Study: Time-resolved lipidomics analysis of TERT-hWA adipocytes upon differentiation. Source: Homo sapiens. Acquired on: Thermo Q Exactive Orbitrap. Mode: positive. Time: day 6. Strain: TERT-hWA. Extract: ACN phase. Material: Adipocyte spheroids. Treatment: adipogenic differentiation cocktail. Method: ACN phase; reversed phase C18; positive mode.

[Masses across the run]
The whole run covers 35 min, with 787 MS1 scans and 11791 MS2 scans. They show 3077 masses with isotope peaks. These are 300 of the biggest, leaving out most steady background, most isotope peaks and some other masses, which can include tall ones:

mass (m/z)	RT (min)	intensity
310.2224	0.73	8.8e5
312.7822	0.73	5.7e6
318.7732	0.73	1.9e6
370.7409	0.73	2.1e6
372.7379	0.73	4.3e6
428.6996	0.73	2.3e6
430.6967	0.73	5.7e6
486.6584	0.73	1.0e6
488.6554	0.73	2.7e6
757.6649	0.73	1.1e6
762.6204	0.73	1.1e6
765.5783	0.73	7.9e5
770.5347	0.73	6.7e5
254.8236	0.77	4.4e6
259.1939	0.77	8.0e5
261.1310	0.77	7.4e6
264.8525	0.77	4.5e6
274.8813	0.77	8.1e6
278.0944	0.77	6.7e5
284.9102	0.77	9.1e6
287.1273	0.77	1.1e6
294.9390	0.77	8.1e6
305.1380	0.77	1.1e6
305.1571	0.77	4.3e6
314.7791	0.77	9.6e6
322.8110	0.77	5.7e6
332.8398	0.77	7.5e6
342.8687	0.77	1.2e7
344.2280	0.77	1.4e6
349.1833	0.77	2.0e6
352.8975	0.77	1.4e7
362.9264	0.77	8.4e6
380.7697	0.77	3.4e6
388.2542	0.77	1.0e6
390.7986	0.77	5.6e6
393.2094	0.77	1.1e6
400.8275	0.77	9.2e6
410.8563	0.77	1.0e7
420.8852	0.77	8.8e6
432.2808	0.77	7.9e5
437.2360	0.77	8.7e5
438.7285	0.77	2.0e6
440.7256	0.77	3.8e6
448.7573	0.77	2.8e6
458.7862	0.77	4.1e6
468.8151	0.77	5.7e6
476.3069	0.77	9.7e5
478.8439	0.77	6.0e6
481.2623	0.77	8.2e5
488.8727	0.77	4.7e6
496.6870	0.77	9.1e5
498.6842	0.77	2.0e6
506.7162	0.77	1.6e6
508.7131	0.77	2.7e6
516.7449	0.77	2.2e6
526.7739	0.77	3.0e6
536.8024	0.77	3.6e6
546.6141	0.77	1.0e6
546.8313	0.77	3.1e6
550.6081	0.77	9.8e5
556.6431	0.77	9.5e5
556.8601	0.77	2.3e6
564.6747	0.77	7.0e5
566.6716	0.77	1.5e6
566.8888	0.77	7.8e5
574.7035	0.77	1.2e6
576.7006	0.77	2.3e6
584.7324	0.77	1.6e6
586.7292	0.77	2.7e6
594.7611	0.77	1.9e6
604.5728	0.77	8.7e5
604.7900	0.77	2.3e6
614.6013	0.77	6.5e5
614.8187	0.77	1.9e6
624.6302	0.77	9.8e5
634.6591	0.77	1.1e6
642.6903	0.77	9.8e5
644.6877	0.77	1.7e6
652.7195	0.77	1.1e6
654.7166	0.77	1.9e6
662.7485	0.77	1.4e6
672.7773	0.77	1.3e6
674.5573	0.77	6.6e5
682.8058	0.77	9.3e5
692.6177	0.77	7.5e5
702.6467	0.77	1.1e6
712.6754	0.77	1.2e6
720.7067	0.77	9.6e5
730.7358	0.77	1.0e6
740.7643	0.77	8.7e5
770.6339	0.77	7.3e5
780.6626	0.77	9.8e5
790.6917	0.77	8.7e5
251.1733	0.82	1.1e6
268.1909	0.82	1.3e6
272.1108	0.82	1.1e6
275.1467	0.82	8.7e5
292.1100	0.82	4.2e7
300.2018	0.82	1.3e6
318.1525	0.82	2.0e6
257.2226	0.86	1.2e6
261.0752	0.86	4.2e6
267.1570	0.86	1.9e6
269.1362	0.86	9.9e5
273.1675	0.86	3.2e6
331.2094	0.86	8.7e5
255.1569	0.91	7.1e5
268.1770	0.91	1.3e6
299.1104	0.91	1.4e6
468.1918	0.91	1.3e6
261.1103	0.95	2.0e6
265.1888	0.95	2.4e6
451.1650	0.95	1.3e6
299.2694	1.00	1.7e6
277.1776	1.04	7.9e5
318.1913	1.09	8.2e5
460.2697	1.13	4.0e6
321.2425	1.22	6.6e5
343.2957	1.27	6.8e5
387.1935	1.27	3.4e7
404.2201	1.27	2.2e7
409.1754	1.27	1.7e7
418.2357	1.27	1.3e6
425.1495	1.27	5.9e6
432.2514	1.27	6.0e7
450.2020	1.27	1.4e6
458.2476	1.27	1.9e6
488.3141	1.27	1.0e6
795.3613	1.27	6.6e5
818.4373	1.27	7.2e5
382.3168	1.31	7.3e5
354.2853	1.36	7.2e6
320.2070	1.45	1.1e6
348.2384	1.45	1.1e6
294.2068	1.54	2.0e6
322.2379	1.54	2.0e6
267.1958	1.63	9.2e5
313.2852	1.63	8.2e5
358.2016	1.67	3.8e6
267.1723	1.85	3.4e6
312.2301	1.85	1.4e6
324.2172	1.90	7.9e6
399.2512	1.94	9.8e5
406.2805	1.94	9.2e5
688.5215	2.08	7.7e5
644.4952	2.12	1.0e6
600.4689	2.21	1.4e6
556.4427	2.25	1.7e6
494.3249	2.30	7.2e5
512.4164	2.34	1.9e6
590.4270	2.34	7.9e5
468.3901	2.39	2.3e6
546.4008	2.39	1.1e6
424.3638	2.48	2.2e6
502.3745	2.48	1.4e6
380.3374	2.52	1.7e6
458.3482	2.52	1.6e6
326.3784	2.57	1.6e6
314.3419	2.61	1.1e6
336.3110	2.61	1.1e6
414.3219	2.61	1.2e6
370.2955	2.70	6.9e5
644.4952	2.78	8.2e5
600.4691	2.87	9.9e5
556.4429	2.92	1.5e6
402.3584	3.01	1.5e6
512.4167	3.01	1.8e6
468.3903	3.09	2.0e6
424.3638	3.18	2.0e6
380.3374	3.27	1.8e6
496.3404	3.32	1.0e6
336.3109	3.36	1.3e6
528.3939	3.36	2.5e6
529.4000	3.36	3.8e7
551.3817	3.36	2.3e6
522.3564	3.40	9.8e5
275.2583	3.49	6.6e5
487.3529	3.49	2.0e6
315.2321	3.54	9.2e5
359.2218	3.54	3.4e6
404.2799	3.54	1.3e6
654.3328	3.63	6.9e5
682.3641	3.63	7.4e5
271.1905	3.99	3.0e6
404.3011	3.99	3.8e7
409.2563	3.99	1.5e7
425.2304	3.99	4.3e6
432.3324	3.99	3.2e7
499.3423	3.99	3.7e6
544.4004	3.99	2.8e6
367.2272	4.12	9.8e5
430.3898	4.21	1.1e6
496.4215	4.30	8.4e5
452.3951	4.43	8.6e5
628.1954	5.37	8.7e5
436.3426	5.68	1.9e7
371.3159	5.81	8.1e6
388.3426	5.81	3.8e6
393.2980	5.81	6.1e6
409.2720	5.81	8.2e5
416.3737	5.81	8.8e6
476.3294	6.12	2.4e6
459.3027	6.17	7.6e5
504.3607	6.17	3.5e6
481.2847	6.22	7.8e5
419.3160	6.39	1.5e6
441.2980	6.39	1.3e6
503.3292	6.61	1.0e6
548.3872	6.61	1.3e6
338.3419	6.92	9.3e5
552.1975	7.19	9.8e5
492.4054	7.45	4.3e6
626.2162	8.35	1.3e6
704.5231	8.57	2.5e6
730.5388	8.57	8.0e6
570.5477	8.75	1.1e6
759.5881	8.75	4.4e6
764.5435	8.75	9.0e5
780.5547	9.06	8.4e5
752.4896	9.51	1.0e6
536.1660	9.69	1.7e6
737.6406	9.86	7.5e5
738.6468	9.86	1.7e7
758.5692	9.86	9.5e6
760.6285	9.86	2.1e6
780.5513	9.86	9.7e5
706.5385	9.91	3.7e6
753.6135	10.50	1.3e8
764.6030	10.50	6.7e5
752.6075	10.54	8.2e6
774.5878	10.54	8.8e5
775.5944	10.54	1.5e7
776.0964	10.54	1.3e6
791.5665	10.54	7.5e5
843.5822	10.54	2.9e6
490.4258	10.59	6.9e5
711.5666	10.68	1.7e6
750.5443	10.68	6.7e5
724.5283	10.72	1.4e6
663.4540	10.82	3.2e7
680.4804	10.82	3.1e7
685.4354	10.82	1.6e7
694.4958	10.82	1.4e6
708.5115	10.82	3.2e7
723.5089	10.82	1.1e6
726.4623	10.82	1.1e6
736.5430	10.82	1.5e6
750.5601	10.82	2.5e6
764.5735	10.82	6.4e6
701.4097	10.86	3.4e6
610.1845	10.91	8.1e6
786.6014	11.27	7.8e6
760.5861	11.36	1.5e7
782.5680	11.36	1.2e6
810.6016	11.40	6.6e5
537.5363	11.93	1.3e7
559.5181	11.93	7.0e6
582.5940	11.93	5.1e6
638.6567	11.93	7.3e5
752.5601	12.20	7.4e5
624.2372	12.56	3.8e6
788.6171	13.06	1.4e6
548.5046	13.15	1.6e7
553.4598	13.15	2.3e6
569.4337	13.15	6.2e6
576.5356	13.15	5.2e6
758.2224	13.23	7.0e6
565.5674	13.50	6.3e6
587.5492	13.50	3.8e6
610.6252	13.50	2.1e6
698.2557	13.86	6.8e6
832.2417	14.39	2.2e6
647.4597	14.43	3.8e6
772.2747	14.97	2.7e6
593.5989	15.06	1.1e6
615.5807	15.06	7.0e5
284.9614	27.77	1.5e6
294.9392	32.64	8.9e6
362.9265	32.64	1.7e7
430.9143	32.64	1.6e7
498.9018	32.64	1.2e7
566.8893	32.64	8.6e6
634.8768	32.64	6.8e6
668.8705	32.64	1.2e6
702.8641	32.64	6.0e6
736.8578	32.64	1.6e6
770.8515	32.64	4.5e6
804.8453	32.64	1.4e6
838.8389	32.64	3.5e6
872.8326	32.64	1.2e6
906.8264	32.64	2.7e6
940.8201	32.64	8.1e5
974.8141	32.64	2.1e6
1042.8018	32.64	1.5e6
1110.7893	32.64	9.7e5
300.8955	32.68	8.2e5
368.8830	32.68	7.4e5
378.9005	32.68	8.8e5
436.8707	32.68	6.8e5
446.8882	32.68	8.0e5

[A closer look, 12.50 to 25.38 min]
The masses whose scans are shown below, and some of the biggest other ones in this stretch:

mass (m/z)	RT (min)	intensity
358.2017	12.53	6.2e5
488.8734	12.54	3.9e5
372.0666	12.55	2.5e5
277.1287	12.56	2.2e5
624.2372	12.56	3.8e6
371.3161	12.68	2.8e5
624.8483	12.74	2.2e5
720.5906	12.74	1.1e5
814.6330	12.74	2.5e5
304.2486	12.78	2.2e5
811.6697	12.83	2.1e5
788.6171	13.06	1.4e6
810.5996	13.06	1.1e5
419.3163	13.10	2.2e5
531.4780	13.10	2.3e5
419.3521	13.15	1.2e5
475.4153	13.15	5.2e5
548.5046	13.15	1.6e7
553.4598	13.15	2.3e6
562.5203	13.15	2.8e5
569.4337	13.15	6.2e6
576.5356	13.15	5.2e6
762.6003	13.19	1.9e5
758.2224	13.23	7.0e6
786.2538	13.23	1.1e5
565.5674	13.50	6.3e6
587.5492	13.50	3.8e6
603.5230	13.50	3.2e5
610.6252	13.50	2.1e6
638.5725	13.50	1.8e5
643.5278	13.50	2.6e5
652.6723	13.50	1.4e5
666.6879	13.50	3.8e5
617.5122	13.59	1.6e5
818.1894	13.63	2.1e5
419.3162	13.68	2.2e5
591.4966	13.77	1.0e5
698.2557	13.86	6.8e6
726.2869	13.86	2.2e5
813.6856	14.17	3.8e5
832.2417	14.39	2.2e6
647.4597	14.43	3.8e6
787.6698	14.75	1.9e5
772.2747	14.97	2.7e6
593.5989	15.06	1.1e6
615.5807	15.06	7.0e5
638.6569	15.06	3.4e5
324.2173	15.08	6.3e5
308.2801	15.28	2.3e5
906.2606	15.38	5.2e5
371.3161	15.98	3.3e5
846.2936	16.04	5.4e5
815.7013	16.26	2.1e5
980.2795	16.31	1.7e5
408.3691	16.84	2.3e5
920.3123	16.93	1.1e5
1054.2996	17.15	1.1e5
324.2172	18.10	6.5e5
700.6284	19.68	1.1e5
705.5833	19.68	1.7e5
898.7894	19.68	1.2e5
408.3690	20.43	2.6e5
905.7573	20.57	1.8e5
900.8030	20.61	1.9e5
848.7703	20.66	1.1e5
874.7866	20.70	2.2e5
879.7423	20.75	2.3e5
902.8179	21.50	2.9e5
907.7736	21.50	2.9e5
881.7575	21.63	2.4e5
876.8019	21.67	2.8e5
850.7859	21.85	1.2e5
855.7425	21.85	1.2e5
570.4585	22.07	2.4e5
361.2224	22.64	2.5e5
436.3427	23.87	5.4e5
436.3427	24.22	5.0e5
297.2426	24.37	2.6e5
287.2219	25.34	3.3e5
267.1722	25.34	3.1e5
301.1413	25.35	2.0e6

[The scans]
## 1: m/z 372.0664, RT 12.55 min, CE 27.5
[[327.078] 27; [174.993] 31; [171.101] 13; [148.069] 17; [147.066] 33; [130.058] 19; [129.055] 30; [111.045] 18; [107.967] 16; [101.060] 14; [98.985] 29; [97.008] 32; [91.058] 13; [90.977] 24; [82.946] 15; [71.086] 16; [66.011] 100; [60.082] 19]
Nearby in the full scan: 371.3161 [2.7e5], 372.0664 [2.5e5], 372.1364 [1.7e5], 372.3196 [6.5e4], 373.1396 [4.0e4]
Fragments with one fitting formula: 147.066 C6H11O4+, 129.055 C6H9O3+, 111.045 C6H7O2+, 101.060 C5H9O2+. The spectrum may be mixed.

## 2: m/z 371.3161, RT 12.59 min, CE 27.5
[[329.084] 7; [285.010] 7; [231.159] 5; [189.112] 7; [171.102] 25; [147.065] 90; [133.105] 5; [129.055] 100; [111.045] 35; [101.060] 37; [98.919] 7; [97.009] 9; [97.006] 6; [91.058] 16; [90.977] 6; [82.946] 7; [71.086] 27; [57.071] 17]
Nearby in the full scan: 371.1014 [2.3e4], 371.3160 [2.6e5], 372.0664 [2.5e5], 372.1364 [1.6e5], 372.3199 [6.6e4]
[M+H]+ of C22H42O4, probably Di(2-ethylhexyl) adipate, CCCCC(CC)COC(=O)CCCCC(=O)OCC(CC)CCCC. Class: Fatty Acyls.
Annotated peaks: 231.159: C12H23O4+ | 189.112: C9H17O4+ | 171.102: C9H15O3+ | 147.065: C6H11O4+ | 129.055: C6H9O3+ | 111.045: C6H7O2+ | 101.060: C5H9O2+ | 71.086: C5H11+ | 57.071: C4H9+ (*CCCC)
Ranked candidates for C22H42O4 [M+H]+: Di(2-ethylhexyl) adipate, CCCCC(CC)COC(=O)CCCCC(=O)OCC(CC)CCCC, p=85% | not listed, p=15%

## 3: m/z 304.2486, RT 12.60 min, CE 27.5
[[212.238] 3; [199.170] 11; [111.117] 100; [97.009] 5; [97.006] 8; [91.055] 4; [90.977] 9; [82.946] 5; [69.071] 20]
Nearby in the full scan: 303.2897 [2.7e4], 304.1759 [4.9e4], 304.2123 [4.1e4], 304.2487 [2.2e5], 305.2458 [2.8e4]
[M+NH4]+ of C16H30O4, probably 2,2,4-Trimethyl-1,3-pentadienol diisobutyrate, CC(C)C(=O)OCC(C)(C)C(OC(=O)C(C)C)C(C)C. Class: Carboxylic acids and derivatives.
Annotated peaks: 199.170: C12H23O2+ | 111.117: C8H15+ | 91.055: C7H7+ | 69.071: C5H9+
Ranked candidates for C16H30O4 [M+NH4]+: 2,2,4-Trimethyl-1,3-pentadienol diisobutyrate, CC(C)C(=O)OCC(C)(C)C(OC(=O)C(C)C)C(C)C, p=86% | (3-butanoyloxy-2,2,4-trimethylpentyl) butanoate, CCCC(=O)OCC(C)(C)C(OC(=O)CCC)C(C)C, p=4% | not listed, p=10%

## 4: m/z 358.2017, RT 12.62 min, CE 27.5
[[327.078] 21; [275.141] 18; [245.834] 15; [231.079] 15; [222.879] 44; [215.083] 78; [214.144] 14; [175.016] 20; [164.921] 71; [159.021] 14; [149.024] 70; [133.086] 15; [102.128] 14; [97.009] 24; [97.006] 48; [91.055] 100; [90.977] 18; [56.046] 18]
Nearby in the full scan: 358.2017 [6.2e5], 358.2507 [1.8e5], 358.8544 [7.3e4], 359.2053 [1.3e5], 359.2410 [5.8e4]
Best ion formula, uncertain: C21H28NO4+. This scan alone may not settle the call. Some main peaks are unassigned, so the spectrum may be mixed.

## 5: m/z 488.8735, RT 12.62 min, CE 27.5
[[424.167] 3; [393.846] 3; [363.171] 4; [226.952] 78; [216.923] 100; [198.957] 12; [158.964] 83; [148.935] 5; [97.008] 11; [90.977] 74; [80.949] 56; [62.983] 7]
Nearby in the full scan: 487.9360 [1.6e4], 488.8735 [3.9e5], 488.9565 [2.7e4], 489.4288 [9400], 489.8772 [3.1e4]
Likely inorganic or metal-containing ion.

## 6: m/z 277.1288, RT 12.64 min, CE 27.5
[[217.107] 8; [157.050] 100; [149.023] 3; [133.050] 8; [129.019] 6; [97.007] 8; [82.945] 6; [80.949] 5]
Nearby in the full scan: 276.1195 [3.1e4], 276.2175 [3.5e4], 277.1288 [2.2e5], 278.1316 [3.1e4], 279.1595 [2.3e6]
[M+H]+ of C12H20O7, probably Triethyl citrate, CCOC(=O)CC(O)(CC(=O)OCC)C(=O)OCC. Class: Carboxylic acids and derivatives.
Annotated peaks: 217.107: C10H17O5+ | 157.050: C7H9O4+ | 133.050: C5H9O4+ | 129.019: C5H5O4+
Ranked candidates for C12H20O7 [M+H]+: Triethyl citrate, CCOC(=O)CC(O)(CC(=O)OCC)C(=O)OCC, p=90% | not listed, p=10%

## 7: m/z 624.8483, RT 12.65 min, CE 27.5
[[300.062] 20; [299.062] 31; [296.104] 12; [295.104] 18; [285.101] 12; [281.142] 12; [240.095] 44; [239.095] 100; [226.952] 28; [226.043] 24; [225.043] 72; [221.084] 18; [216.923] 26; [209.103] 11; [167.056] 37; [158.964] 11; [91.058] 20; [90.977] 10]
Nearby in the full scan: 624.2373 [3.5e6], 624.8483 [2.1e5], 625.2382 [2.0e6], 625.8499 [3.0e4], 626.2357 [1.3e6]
Likely inorganic or metal-containing ion. This scan alone may not settle the call. The spectrum may be mixed.

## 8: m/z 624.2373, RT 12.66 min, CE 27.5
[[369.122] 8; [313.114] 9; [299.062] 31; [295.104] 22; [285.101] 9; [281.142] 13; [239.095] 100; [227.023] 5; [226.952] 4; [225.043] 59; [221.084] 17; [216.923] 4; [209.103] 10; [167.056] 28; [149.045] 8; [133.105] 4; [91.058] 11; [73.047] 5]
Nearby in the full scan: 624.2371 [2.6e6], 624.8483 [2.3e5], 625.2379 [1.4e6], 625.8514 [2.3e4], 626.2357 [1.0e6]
Likely siloxane background ion.

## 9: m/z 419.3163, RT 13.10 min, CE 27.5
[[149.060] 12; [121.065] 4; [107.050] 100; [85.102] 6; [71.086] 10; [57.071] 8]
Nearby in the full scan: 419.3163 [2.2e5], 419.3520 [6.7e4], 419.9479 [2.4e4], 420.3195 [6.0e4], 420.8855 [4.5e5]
Ion C26H43O4+, likely [M+H]+ of C26H42O4; structure open.
Annotated peaks: 149.060: C9H9O2+ | 121.065: C8H9O+ | 107.050: C7H7O+ | 85.102: C6H13+ | 71.086: C5H11+ | 57.071: C4H9+

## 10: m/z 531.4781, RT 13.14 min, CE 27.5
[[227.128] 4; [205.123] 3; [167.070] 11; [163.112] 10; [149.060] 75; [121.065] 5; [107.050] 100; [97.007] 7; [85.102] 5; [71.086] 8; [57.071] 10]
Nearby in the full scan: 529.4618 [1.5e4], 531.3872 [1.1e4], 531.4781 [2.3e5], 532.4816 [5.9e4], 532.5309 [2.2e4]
[M+H]+ of C35H62O3; probably Irganox 1076, CCCCCCCCCCCCCCCCCCOC(=O)CCc1cc(C(C)(C)C)c(O)c(C(C)(C)C)c1 or a near isomer. Class: Fatty Acyls.
Annotated peaks: 167.070: C9H11O3+ | 163.112: C11H15O+ | 149.060: C9H9O2+ | 121.065: C8H9O+ | 107.050: C7H7O+ | 85.102: C6H13+ | 71.086: C5H11+ | 57.071: C4H9+

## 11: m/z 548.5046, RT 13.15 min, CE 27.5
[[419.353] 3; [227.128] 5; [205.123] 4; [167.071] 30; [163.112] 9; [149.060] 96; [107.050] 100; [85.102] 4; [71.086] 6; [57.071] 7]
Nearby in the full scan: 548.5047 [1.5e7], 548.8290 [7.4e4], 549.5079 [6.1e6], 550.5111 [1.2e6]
Appears at about the same time as scan 10, and the two masses fit one molecule, C35H62O3, as [M+H]+ there and [M+NH4]+ here. That would make the ion C35H66NO3+.
Annotated peaks: 205.123: C13H17O2+ | 167.071: C9H11O3+ | 163.112: C11H15O+ | 149.060: C9H9O2+ | 107.050: C7H7O+ | 85.102: C6H13+ | 71.086: C5H11+ | 57.071: C4H9+

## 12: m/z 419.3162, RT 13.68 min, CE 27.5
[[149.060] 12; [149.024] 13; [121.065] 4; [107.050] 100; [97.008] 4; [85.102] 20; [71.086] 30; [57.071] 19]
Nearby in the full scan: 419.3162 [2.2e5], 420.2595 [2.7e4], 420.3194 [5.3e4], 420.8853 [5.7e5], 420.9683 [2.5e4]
Ion C26H43O4+, likely [M+H]+ of C26H42O4; structure open.
Annotated peaks: 149.060: C9H9O2+ | 149.024: C8H5O3+ | 107.050: C7H7O+ | 85.102: C6H13+ | 71.086: C5H11+ | 57.071: C4H9+

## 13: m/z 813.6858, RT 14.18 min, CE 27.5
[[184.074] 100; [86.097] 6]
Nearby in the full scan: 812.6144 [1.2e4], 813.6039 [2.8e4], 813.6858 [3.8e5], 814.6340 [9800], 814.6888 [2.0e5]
Fragments are those of a sphingomyelin. Mass fits SM 42:2;O2, C47H93N2O6P, as [M+H]+.
Annotated peaks: 184.074: C5H15NO4P+ | 86.097: C5H12N+

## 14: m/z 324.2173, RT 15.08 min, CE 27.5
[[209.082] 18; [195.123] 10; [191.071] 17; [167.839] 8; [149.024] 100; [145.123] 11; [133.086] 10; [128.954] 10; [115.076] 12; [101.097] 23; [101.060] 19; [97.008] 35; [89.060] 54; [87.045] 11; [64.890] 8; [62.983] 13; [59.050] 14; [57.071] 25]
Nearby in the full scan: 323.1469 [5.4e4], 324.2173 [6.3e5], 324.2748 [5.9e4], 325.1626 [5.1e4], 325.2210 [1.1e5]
The ion is C18H30NO4+. Class: Benzene and substituted derivatives.
Annotated peaks: 209.082: C11H13O4+ | 149.024: C8H5O3+ | 145.123: C8H17O2+ | 115.076: C6H11O2+ | 101.097: C6H13O+ | 101.060: C5H9O2+ | 87.045: C4H7O2+ | 59.050: C3H7O+ | 57.071: C4H9+
Ranked candidates for C18H26O4 [M+NH4]+: 2-O-heptyl 1-O-propyl benzene-1,2-dicarboxylate, CCCCCCCOC(=O)c1ccccc1C(=O)OCCC, p=16% | CCCOC(=O)c1ccccc1C(=O)OC(C(C)C)C(C)C, p=6% | 4-O-heptyl 1-O-propyl benzene-1,4-dicarboxylate, CCCCCCCOC(=O)c1ccc(C(=O)OCCC)cc1, p=5% | 3-O-heptyl 1-O-propyl benzene-1,3-dicarboxylate, CCCCCCCOC(=O)c1cccc(C(=O)OCCC)c1, p=3% | not listed, p=70%

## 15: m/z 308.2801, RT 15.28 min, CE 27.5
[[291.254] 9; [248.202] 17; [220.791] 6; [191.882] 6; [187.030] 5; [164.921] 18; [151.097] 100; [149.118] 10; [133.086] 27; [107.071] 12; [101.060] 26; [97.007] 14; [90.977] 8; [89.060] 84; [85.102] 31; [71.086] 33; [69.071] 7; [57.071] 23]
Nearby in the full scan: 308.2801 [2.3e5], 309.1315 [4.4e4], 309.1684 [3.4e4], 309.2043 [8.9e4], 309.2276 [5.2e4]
Tentatively 2-[2-(2-decoxyethoxy)ethoxy]ethanol, CCCCCCCCCCOCCOCCOCCO or a related isomer (C16H34O4, [M+NH4]+). Class: Organooxygen compounds.
Annotated peaks: 291.254: C16H35O4+ | 151.097: C6H15O4+ | 149.118: C7H17O3+ | 107.071: C4H11O3+ | 101.060: C5H9O2+ | 85.102: C6H13+ | 71.086: C5H11+ | 69.071: C5H9+ | 57.071: C4H9+
Ranked candidates for C16H34O4 [M+NH4]+: 2-[2-(2-decoxyethoxy)ethoxy]ethanol, CCCCCCCCCCOCCOCCOCCO, p=39% | 2-[2-(2-decan-2-yloxyethoxy)ethoxy]ethanol, CCCCCCCCC(C)OCCOCCOCCO, p=18% | not listed, p=43%

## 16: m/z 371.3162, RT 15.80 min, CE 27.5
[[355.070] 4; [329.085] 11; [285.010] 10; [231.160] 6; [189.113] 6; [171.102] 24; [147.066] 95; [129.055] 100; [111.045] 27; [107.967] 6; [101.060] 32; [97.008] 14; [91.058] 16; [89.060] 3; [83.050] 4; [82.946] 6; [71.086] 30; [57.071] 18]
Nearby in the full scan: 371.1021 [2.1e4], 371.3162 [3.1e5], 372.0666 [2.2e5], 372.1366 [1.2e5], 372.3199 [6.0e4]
Formula C22H42O4, ion [M+H]+. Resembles Di(2-ethylhexyl) adipate (CCCCC(CC)COC(=O)CCCCC(=O)OCC(CC)CCCC) but not peak for peak; possibly an isomer. (Fatty Acyls).
Annotated peaks: 147.066: C6H11O4+ | 129.055: C6H9O3+ | 111.045: C6H7O2+ | 101.060: C5H9O2+ | 71.086: C5H11+ | 57.071: C4H9+

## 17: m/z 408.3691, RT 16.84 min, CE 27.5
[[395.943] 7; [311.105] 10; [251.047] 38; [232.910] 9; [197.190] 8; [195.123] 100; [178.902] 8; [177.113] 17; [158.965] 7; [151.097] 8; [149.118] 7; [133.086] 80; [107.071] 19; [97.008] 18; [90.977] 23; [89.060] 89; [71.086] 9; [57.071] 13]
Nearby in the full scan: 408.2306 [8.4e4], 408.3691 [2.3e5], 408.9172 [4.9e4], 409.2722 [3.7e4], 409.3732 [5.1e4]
Best ion formula, uncertain: C22H50NO5+.
Annotated peaks: 197.190: C13H25O+ | 195.123: C8H19O5+ | 151.097: C6H15O4+ | 149.118: C7H17O3+ | 107.071: C4H11O3+ | 71.086: C5H11+ | 57.071: C4H9+
Ranked candidates for C22H46O5 [M+NH4]+: 2-[2-[2-(2-tetradecoxyethoxy)ethoxy]ethoxy]ethanol, CCCCCCCCCCCCCCOCCOCCOCCOCCO, p=39% | CCCCCCCCCCCCC(C)OCCOCCOCCOCCO (in silico), p=3% | not listed, p=58%

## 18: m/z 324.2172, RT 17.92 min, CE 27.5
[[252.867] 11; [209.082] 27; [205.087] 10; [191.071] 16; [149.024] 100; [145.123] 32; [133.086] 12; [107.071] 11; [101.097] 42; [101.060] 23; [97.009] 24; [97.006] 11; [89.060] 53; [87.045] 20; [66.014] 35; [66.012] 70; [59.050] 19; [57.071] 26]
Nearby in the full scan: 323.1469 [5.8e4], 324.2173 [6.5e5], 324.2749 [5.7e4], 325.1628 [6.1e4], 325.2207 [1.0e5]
The ion is C18H30NO4+.
Annotated peaks: 209.082: C11H13O4+ | 149.024: C8H5O3+ | 145.123: C8H17O2+ | 107.071: C4H11O3+ | 101.097: C6H13O+ | 101.060: C5H9O2+ | 87.045: C4H7O2+ | 59.050: C3H7O+ | 57.071: C4H9+

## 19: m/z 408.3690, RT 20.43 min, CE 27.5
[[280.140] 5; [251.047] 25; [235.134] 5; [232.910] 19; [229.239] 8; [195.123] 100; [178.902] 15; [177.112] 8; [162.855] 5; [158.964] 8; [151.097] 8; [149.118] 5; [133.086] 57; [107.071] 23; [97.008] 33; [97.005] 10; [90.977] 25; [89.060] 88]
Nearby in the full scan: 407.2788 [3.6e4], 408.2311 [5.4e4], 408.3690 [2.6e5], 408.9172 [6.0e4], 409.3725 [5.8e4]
Best ion formula, uncertain: C22H50NO5+.
Annotated peaks: 195.123: C8H19O5+ | 151.097: C6H15O4+ | 149.118: C7H17O3+ | 107.071: C4H11O3+
Ranked candidates for C22H46O5 [M+NH4]+: 2-[2-[2-(2-tetradecoxyethoxy)ethoxy]ethoxy]ethanol, CCCCCCCCCCCCCCOCCOCCOCCOCCO, p=39% | CCCCCCCCCCCCC(C)OCCOCCOCCOCCO (in silico), p=3% | not listed, p=58%

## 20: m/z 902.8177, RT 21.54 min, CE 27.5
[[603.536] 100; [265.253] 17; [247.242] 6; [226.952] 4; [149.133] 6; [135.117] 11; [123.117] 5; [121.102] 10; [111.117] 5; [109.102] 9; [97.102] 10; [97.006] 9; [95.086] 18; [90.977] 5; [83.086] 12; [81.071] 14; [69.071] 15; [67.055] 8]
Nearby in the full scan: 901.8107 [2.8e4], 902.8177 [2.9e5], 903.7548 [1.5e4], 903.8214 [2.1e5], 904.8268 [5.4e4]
Lipid: TG 54:3 (C57H104O6, [M+NH4]+). Only the total of carbons and double bonds is known.
Annotated peaks: 603.536: C39H71O4+ | 265.253: C18H33O+ | 247.242: C18H31+ | 149.133: C11H17+ | 135.117: C10H15+ | 123.117: C9H15+ | 121.102: C9H13+ | 111.117: C8H15+ | 109.102: C8H13+ | 97.102: C7H13+ | 95.086: C7H11+ | 83.086: C6H11+ | 81.071: C6H9+ | 69.071: C5H9+ | 67.055: C5H7+

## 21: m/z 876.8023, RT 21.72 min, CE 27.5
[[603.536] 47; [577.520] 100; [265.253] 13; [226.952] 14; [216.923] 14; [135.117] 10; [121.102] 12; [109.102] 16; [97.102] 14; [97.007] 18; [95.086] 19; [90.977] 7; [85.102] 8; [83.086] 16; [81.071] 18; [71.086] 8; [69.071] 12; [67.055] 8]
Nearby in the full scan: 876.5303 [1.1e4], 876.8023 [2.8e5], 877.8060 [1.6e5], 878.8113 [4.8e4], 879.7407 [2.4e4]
[M+NH4]+ of TG 52:2, C55H102O6 (rule-based lipid annotation).
Annotated peaks: 603.536: C39H71O4+ | 577.520: C37H69O4+ | 265.253: C18H33O+ | 135.117: C10H15+ | 121.102: C9H13+ | 109.102: C8H13+ | 97.102: C7H13+ | 95.086: C7H11+ | 85.102: C6H13+ | 83.086: C6H11+ | 81.071: C6H9+ | 71.086: C5H11+ | 69.071: C5H9+ | 67.055: C5H7+

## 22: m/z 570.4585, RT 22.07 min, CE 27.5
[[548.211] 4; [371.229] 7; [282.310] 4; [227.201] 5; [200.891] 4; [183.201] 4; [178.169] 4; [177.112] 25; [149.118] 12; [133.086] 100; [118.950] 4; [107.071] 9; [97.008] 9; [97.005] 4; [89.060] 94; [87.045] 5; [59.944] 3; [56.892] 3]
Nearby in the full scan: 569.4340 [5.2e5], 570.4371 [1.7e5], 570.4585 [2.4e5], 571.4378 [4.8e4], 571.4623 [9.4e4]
Ion C29H64NO9+, likely [M+NH4]+ of C29H60O9; structure open. Class: Organooxygen compounds.
Annotated peaks: 371.229: C16H35O9+ | 227.201: C14H27O2+ | 177.112: C8H17O4+ | 149.118: C7H17O3+ | 133.086: C6H13O3+ | 107.071: C4H11O3+ | 89.060: C4H9O2+ | 87.045: C4H7O2+
Ranked candidates for C29H60O9 [M+NH4]+: CCCCCCCCCCCC(C)OCCOCCOCCOCCOCCOCCOCCOCCO, p=26% | CCCCCCCCCCCCCOCCOCCOCCOCCOCCOCCOCCOCCO, p=14% | CCCCCCCCCCC(CC)OCCOCCOCCOCCOCCOCCOCCOCCO (in silico), p=4% | CCCCCCC(CCCCCC)OCCOCCOCCOCCOCCOCCOCCOCCO (in silico), p=3% | not listed, p=53%

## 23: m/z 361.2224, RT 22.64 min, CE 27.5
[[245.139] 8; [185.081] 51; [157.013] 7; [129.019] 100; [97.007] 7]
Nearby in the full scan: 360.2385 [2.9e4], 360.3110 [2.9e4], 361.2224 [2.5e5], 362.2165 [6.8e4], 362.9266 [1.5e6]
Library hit: Tributyl citrate; C18H32O7; [M+H]+; CCCCOC(=O)CC(O)(CC(=O)OCCCC)C(=O)OCCCC.
Annotated peaks: 185.081: C9H13O4+ | 157.013: C6H5O5+ | 129.019: C5H5O4+

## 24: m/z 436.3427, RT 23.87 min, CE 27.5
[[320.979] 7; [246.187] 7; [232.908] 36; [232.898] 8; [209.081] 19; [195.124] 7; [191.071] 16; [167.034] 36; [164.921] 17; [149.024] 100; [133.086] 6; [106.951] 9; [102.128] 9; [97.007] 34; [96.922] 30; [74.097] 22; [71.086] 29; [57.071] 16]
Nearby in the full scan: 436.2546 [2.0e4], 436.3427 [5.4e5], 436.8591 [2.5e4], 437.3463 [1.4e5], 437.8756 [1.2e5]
The ion is C26H46NO4+. Class: Benzene and substituted derivatives.
Annotated peaks: 209.081: C11H13O4+ | 191.071: C11H11O3+ | 167.034: C8H7O4+ | 149.024: C8H5O3+ | 71.086: C5H11+ | 57.071: C4H9+

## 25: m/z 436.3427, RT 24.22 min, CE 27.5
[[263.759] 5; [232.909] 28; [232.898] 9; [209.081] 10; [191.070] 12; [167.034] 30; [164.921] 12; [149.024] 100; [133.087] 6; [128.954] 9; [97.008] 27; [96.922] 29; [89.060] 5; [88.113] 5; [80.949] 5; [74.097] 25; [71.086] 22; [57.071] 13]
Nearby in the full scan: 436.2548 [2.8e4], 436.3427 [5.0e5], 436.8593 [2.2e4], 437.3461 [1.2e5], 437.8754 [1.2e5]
The ion is C26H46NO4+. Class: Benzene and substituted derivatives.
Annotated peaks: 209.081: C11H13O4+ | 191.070: C11H11O3+ | 167.034: C8H7O4+ | 149.024: C8H5O3+ | 71.086: C5H11+ | 57.071: C4H9+

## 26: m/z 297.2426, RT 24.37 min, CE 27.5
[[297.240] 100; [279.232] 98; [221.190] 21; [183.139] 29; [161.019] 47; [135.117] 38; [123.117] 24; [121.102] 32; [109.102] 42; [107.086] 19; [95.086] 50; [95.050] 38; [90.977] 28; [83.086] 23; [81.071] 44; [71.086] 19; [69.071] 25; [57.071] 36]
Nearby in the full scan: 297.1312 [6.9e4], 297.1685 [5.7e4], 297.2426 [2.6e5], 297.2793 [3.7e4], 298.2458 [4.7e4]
Neutral losses: H2O to 279.232. Fragments with one fitting formula: 135.117 C10H15+, 123.117 C9H15+, 121.102 C9H13+, 109.102 C8H13+, 107.086 C8H11+, 95.086 C7H11+, 95.050 C6H7O+, 83.086 C6H11+.

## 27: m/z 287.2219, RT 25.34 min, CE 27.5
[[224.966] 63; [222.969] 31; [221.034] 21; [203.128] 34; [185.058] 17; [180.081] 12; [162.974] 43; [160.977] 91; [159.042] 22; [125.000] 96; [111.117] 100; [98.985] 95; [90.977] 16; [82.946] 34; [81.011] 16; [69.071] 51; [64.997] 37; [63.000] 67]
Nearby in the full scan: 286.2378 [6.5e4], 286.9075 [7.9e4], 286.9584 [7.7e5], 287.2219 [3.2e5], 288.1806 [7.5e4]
Ion C16H31O4+, likely [M+H]+ of C16H30O4; structure open. Some main peaks are unassigned, so the spectrum may be mixed. The spectrum may be mixed.

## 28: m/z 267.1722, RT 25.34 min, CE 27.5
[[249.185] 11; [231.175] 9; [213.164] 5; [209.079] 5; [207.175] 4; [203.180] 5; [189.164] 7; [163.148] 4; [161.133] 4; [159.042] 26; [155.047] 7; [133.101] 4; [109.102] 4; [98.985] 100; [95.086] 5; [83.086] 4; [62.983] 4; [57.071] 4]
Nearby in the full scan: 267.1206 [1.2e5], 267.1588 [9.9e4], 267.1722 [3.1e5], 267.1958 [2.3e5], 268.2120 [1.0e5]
The ion is C12H28O4P+. This scan alone may not settle the call. The spectrum may be mixed.
Annotated peaks: 163.148: C12H19+ | 155.047: C4H12O4P+ | 133.101: C10H13+ | 98.985: H4O4P+ | 95.086: C7H11+ | 57.071: C4H9+
Ranked candidates for C12H27O4P [M+H]+: Tributyl phosphate, CCCCOP(=O)(OCCCC)OCCCC, p=32% | Triisobutyl phosphate, CC(C)COP(=O)(OCC(C)C)OCC(C)C, p=9% | not listed, p=59%

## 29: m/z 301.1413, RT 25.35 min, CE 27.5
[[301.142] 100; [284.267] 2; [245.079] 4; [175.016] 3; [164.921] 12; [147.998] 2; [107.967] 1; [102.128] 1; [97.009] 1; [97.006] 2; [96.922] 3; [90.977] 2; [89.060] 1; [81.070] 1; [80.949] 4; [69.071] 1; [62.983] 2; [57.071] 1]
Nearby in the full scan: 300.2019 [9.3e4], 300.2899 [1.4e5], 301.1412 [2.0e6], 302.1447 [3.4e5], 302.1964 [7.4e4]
Best ion formula, uncertain: C16H22NaO4+.

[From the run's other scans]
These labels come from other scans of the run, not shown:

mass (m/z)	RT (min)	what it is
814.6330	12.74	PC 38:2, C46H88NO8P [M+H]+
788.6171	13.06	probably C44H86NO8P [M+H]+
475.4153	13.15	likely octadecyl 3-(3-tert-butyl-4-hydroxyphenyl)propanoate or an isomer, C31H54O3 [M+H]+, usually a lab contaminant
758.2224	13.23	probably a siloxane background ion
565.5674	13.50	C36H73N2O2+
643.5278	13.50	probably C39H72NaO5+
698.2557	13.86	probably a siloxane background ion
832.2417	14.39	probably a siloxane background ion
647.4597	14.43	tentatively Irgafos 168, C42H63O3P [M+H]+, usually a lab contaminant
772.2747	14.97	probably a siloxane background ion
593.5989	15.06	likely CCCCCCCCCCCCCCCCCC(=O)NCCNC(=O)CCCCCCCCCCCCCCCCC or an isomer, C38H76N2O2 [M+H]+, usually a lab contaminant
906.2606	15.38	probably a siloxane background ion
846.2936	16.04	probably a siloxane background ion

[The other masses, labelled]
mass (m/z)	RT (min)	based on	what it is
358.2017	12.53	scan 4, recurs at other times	tentatively C21H28NO4+ (the spectrum may be mixed) (perhaps background, or a peak's tail)
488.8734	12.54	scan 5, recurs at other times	probably an inorganic or metal-containing ion (perhaps background, or a peak's tail)
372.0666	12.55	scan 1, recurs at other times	no label (perhaps background, or a peak's tail)
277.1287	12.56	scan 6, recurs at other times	likely Triethyl citrate, C12H20O7 [M+H]+, usually a lab contaminant (perhaps background, or a peak's tail)
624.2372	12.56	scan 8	probably a siloxane background ion
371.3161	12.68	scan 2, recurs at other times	likely Di(2-ethylhexyl) adipate, C22H42O4 [M+H]+, usually a lab contaminant (perhaps background, or a peak's tail)
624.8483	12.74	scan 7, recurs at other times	probably an inorganic or metal-containing ion (perhaps background, or a peak's tail)
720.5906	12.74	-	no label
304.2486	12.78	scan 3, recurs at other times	likely 2,2,4-Trimethyl-1,3-pentadienol diisobutyrate, C16H30O4 [M+NH4]+, usually a lab contaminant (perhaps background, or a peak's tail)
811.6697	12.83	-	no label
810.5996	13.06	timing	probably [M+Na]+ of the molecule that gives 788.6171 (C44H86NO8P)
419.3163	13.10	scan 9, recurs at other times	probably C26H42O4 [M+H]+ (perhaps background, or a peak's tail)
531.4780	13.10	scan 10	likely Irganox 1076 or an isomer, C35H62O3 [M+H]+, usually a lab contaminant
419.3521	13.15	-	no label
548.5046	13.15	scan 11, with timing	probably [M+NH4]+ of the molecule that gives 531.4780 (likely Irganox 1076 or an isomer), usually a lab contaminant
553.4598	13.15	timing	probably [M+Na]+ of the molecule that gives 531.4780 (likely Irganox 1076 or an isomer), usually a lab contaminant
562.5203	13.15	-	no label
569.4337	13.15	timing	probably [M+K]+ of the molecule that gives 531.4780 (likely Irganox 1076 or an isomer), usually a lab contaminant
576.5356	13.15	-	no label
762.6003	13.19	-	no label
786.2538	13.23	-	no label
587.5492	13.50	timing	probably [M+Na]+ of the molecule that gives 565.5674 (C36H72N2O2)
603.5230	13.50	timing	probably [M+K]+ of the molecule that gives 565.5674 (C36H72N2O2)
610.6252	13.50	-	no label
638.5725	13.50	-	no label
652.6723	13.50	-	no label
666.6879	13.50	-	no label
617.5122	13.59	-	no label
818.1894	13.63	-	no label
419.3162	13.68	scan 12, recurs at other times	probably C26H42O4 [M+H]+ (perhaps background, or a peak's tail)
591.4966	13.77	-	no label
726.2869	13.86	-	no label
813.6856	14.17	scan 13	SM 42:2;O2, C47H93N2O6P [M+H]+
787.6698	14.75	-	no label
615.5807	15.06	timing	probably [M+Na]+ of the molecule that gives 593.5989 (C38H76N2O2), usually a lab contaminant
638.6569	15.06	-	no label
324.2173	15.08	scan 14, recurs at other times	C18H30NO4+ (perhaps background, or a peak's tail)
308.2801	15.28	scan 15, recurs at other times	tentatively 2-[2-(2-decoxyethoxy)ethoxy]ethanol or an isomer, C16H34O4 [M+NH4]+, usually a lab contaminant (perhaps background, or a peak's tail)
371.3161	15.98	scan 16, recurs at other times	tentatively Di(2-ethylhexyl) adipate or an isomer, C22H42O4 [M+H]+, usually a lab contaminant (perhaps background, or a peak's tail)
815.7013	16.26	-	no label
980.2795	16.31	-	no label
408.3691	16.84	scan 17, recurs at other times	tentatively C22H50NO5+ (perhaps background, or a peak's tail)
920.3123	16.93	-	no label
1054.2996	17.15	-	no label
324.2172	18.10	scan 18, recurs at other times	C18H30NO4+ (perhaps background, or a peak's tail)
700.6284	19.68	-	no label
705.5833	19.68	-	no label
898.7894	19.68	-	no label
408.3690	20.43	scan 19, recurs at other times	tentatively C22H50NO5+ (perhaps background, or a peak's tail)
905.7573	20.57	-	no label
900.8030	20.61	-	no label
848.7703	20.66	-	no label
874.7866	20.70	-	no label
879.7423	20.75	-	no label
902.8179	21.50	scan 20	TG 54:3, C57H104O6 [M+NH4]+
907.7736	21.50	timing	probably [M+Na]+ of the molecule that gives 902.8179 (TG 54:3)
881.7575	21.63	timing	probably [M+Na]+ of the molecule that gives 876.8019 (TG 52:2)
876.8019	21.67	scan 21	TG 52:2, C55H102O6 [M+NH4]+
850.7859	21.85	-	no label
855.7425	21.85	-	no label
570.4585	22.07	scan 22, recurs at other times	probably C29H60O9 [M+NH4]+ (perhaps background, or a peak's tail)
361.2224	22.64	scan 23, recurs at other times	putatively Tributyl citrate, C18H32O7 [M+H]+, usually a lab contaminant (perhaps background, or a peak's tail)
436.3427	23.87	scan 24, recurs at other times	C26H46NO4+ (perhaps background, or a peak's tail)
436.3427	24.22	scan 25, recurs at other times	C26H46NO4+ (perhaps background, or a peak's tail)
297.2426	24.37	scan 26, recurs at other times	no label (perhaps background, or a peak's tail)
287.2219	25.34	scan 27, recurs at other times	probably C16H30O4 [M+H]+ (the spectrum may be mixed) (perhaps background, or a peak's tail)
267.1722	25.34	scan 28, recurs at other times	probably C12H28O4P+ (the spectrum may be mixed) (perhaps background, or a peak's tail)
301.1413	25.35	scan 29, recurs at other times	tentatively C16H22NaO4+ (perhaps background, or a peak's tail)

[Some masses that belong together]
- At 13.06 min, 2 masses probably come from one molecule, C44H86NO8P: 788.6171 [M+H]+ and 810.5996 [M+Na]+.
- At 13.10 min, 4 masses probably come from one molecule, likely Irganox 1076 or an isomer (C35H62O3), usually a lab contaminant: 531.4780 [M+H]+, 553.4598 [M+Na]+, 548.5046 [M+NH4]+ and 569.4337 [M+K]+.
- At 13.50 min, 3 masses probably come from one molecule, C36H72N2O2: 565.5674 [M+H]+, 587.5492 [M+Na]+ and 603.5230 [M+K]+.
- At 15.06 min, 2 masses probably come from one molecule, likely CCCCCCCCCCCCCCCCCC(=O)NCCNC(=O)CCCCCCCCCCCCCCCCC or an isomer (C38H76N2O2), usually a lab contaminant: 593.5989 [M+H]+ and 615.5807 [M+Na]+.
- At 21.50 min, 2 masses probably come from one molecule, TG 54:3 (C57H104O6): 902.8179 [M+NH4]+ and 907.7736 [M+Na]+.
- At 21.67 min, 2 masses probably come from one molecule, TG 52:2 (C55H102O6): 876.8019 [M+NH4]+ and 881.7575 [M+Na]+.